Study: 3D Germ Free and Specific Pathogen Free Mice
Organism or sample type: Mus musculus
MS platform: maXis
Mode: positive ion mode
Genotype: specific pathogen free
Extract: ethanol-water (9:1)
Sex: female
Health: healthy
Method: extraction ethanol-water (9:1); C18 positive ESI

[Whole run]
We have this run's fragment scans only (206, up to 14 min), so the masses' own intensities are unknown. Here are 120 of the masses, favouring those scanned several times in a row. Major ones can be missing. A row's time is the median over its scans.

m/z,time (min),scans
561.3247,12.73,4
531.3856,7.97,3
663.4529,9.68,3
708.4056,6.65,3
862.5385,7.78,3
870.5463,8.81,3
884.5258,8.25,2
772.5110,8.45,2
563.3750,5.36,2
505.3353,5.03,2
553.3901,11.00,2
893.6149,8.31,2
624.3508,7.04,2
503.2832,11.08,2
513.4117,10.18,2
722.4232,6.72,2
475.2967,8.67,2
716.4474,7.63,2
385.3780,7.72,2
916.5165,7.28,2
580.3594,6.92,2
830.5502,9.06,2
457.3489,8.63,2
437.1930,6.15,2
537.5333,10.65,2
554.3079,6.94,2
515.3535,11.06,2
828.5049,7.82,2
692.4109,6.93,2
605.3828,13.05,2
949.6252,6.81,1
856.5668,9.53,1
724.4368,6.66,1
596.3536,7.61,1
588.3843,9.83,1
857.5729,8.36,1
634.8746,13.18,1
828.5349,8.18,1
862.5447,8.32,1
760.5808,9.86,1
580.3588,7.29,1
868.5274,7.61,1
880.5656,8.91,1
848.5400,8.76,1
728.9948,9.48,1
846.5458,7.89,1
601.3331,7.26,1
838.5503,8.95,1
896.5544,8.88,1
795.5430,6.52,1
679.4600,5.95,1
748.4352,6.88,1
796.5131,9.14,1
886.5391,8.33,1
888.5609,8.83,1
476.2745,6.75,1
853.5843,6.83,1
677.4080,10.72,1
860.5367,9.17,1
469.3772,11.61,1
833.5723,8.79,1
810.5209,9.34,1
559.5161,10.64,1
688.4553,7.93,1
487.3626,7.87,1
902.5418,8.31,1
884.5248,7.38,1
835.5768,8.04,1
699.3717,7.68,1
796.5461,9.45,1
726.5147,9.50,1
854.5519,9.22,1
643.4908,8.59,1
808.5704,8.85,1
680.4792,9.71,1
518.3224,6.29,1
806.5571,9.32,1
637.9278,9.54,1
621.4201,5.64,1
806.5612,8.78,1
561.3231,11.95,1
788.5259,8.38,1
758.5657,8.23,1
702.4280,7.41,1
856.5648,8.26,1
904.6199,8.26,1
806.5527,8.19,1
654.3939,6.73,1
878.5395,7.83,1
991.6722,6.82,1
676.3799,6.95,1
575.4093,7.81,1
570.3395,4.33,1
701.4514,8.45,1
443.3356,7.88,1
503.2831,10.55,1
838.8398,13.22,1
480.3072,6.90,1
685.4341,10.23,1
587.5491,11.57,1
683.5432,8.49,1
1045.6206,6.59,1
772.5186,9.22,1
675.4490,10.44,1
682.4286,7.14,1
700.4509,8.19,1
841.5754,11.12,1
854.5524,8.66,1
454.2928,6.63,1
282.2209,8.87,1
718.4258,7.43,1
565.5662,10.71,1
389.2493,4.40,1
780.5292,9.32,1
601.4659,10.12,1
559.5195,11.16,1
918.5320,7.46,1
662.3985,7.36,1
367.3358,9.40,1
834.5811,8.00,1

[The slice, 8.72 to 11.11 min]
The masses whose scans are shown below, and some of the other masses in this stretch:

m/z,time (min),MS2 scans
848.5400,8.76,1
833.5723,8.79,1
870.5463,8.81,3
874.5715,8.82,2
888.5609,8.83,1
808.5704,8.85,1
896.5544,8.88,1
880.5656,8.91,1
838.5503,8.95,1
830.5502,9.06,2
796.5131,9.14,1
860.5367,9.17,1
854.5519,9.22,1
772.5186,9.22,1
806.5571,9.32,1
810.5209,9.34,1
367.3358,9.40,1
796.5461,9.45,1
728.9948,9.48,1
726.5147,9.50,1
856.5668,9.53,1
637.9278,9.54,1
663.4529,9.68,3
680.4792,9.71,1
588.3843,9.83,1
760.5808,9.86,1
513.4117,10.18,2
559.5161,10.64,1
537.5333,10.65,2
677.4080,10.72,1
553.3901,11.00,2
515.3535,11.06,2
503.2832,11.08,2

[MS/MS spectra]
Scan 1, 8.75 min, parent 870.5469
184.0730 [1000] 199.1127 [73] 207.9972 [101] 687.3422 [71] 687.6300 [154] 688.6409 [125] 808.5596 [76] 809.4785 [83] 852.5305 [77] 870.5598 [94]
C46H81NO12P+; most likely C46H80NO12P as [M+H]+. No structure assigned. Estimated probability 0.73. Class: Glycerophospholipids.
Peak formulas, by exact mass:
  m/z 199.1127 C14H15O+

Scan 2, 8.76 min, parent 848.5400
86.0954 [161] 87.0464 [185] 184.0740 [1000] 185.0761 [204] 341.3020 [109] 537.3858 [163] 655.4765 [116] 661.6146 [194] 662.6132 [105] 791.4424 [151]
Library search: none. No confident formula.

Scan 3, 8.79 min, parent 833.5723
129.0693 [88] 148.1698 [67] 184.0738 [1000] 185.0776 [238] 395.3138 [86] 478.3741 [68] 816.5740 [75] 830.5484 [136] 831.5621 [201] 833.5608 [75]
Tentative composition C44H83NO11P+. The selected precursor is its M+1 isotope peak. Estimated probability 0.69.

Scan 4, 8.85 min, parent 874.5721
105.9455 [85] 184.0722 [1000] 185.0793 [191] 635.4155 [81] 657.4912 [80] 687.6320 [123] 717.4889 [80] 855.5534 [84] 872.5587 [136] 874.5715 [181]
Tentative composition C46H83NO12P+. The selected precursor is its M+2 isotope peak. Estimated probability 0.54.

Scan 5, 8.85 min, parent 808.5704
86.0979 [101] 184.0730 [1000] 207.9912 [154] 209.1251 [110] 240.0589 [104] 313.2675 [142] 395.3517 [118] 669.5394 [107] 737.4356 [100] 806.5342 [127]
C42H83NO11P+; most likely C42H82NO11P as [M+H]+. No structure assigned. Estimated probability 0.84.
Peak formulas, by exact mass:
  m/z 669.5394 C36H78O8P+
  m/z 395.3517 C25H47O3+
  m/z 207.9912 C9H5O4P+•
Candidates, with the chance of each:
  44% CCCCCCCCCCCCCCCC(=O)OCC(COP(=O)([O-])OCC[N+](C)(C)C)OC(=O)CCCCCCCC1OOC(CCCCCCCC)O1 as [M+H]+
  5% CCCCCCCCCCCCCCCC(=O)OCC(COP(=O)(O)OCC[N+](C)(C)C)OC(=O)CCCCCCCC1OOOC1CCCCCCCC as [M]+
  51% other

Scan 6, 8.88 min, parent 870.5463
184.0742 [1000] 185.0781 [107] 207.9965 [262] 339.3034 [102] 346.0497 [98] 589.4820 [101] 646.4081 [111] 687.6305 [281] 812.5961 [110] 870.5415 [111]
Tentative composition C46H81NO12P+. A better scan would help confirm this. Estimated probability 0.79.
Peak formulas, by exact mass:
  m/z 870.5415 C46H81NO12P+ precursor
  m/z 646.4081 C33H61NO9P+
  m/z 589.4820 C37H65O5+
  m/z 339.3034 C25H39+

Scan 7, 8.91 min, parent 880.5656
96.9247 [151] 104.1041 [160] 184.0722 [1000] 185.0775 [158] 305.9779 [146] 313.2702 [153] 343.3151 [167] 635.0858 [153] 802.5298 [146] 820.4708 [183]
Tentative composition C48H83NO11P+. A better scan would help confirm this.

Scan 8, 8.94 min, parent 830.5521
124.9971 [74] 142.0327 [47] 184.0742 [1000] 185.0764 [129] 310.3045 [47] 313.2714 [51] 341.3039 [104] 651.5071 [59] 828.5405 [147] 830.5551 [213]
Probably PC 36:4;O3, C44H80NO11P, as [M+H]+. Estimated probability 0.75.
Peak formulas, by exact mass:
  m/z 830.5551 C44H81NO11P+ precursor
  m/z 341.3039 C21H41O3+

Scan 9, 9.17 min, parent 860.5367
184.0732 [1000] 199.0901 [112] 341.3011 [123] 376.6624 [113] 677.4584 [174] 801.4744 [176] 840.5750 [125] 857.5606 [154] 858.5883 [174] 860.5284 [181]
Tentative composition C46H80NNaO10P+. Another ion of the same compound would help confirm this.

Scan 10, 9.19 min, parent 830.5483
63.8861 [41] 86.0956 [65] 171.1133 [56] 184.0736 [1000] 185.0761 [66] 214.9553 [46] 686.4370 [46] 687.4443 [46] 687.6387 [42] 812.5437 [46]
Tentative composition C44H81NO11P+. A better scan would help confirm this. Estimated probability 0.76.
Peak formulas, by exact mass:
  m/z 812.5437 C44H79NO10P+
  m/z 686.4370 C36H65NO9P+
  m/z 86.0956 C5H12N+

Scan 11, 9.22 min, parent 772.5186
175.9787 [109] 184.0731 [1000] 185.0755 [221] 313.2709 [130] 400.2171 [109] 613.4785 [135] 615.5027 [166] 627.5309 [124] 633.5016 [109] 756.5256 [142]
Tentative composition C43H76NNaO7P+. Another ion of the same compound would help confirm this. Estimated probability 0.54.

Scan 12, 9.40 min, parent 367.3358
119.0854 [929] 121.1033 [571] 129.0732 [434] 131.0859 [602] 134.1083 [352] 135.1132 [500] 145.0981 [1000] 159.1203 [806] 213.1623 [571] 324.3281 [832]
Tentative composition C27H43+. Much of the strong signal is not assigned to this ion.

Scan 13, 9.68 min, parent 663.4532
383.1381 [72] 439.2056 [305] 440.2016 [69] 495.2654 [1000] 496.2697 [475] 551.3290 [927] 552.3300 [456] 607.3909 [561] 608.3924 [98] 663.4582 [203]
Likely Tris(2,4-di-tert-butylphenyl)phosphate, CC(C)(C)c1ccc(OP(=O)(Oc2ccc(C(C)(C)C)cc2C(C)(C)C)Oc2ccc(C(C)(C)C)cc2C(C)(C)C)c(C(C)(C)C)c1 (C42H63O4P, [M+H]+). Estimated probability 0.82. Class: Organic phosphoric acids and derivatives.
Peak formulas, by exact mass:
  m/z 663.4582 C42H64O4P+ precursor
  m/z 607.3909 C38H56O4P+
  m/z 551.3290 C34H48O4P+
  m/z 495.2654 C30H40O4P+
  m/z 439.2056 C26H32O4P+
Candidates for C42H63O4P [M+H]+, with the chance of each:
  82% Tris(2,4-di-tert-butylphenyl)phosphate, CC(C)(C)c1ccc(OP(=O)(Oc2ccc(C(C)(C)C)cc2C(C)(C)C)Oc2ccc(C(C)(C)C)cc2C(C)(C)C)c(C(C)(C)C)c1
  18% other

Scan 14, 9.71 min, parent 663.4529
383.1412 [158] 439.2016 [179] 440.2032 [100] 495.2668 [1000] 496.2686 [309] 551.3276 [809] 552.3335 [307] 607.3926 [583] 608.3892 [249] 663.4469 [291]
Likely Tris(2,4-di-tert-butylphenyl)phosphate, CC(C)(C)c1ccc(OP(=O)(Oc2ccc(C(C)(C)C)cc2C(C)(C)C)Oc2ccc(C(C)(C)C)cc2C(C)(C)C)c(C(C)(C)C)c1 (C42H63O4P, [M+H]+). Estimated probability 0.80. Class: Organic phosphoric acids and derivatives.
Peak formulas, by exact mass:
  m/z 663.4469 C42H64O4P+ precursor
  m/z 607.3926 C38H56O4P+
  m/z 551.3276 C34H48O4P+
  m/z 495.2668 C30H40O4P+
  m/z 439.2016 C26H32O4P+
  m/z 383.1412 C22H24O4P+
Candidates for C42H63O4P [M+H]+, with the chance of each:
  80% Tris(2,4-di-tert-butylphenyl)phosphate, CC(C)(C)c1ccc(OP(=O)(Oc2ccc(C(C)(C)C)cc2C(C)(C)C)Oc2ccc(C(C)(C)C)cc2C(C)(C)C)c(C(C)(C)C)c1
  20% other

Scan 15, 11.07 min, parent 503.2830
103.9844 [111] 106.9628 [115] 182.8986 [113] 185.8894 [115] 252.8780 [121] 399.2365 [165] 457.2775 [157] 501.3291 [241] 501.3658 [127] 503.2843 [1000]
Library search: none. No confident formula. Neutral losses: CH2O2 to 457.2775.

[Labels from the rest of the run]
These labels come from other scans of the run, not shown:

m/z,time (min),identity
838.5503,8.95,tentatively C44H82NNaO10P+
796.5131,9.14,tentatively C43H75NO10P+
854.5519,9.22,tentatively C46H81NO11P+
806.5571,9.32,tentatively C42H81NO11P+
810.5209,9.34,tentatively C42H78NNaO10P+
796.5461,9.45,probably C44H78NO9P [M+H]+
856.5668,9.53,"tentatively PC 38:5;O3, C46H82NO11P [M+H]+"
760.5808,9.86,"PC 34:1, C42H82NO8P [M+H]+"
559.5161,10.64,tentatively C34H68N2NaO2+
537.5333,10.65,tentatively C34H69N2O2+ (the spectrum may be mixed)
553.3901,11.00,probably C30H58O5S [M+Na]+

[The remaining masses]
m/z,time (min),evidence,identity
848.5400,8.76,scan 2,unknown
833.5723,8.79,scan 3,perhaps an isotope peak of C44H83NO11P+
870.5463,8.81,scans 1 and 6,probably C46H80NO12P [M+H]+
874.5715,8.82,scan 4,perhaps an isotope peak of C46H83NO12P+
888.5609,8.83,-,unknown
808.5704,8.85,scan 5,probably C42H82NO11P [M+H]+
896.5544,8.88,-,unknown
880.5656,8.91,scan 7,tentatively C48H83NO11P+
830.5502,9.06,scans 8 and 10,"likely PC 36:4;O3, C44H80NO11P [M+H]+"
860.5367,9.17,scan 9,tentatively C46H80NNaO10P+
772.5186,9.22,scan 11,tentatively C43H76NNaO7P+
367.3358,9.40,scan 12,tentatively C27H43+ (the spectrum may be mixed)
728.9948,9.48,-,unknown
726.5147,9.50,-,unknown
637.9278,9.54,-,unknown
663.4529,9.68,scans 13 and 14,"likely Tris(2,4-di-tert-butylphenyl)phosphate, C42H63O4P [M+H]+, usually a lab contaminant"
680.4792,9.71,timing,"probably [M+NH4]+ of the molecule that gives 663.4529 (likely Tris(2,4-di-tert-butylphenyl)phosphate), usually a lab contaminant"
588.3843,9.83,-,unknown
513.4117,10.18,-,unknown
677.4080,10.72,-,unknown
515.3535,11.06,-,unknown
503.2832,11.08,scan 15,unknown

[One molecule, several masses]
- At 9.68 min, 2 masses probably come from one molecule, likely Tris(2,4-di-tert-butylphenyl)phosphate (C42H63O4P), usually a lab contaminant: 663.4529 [M+H]+ and 680.4792 [M+NH4]+.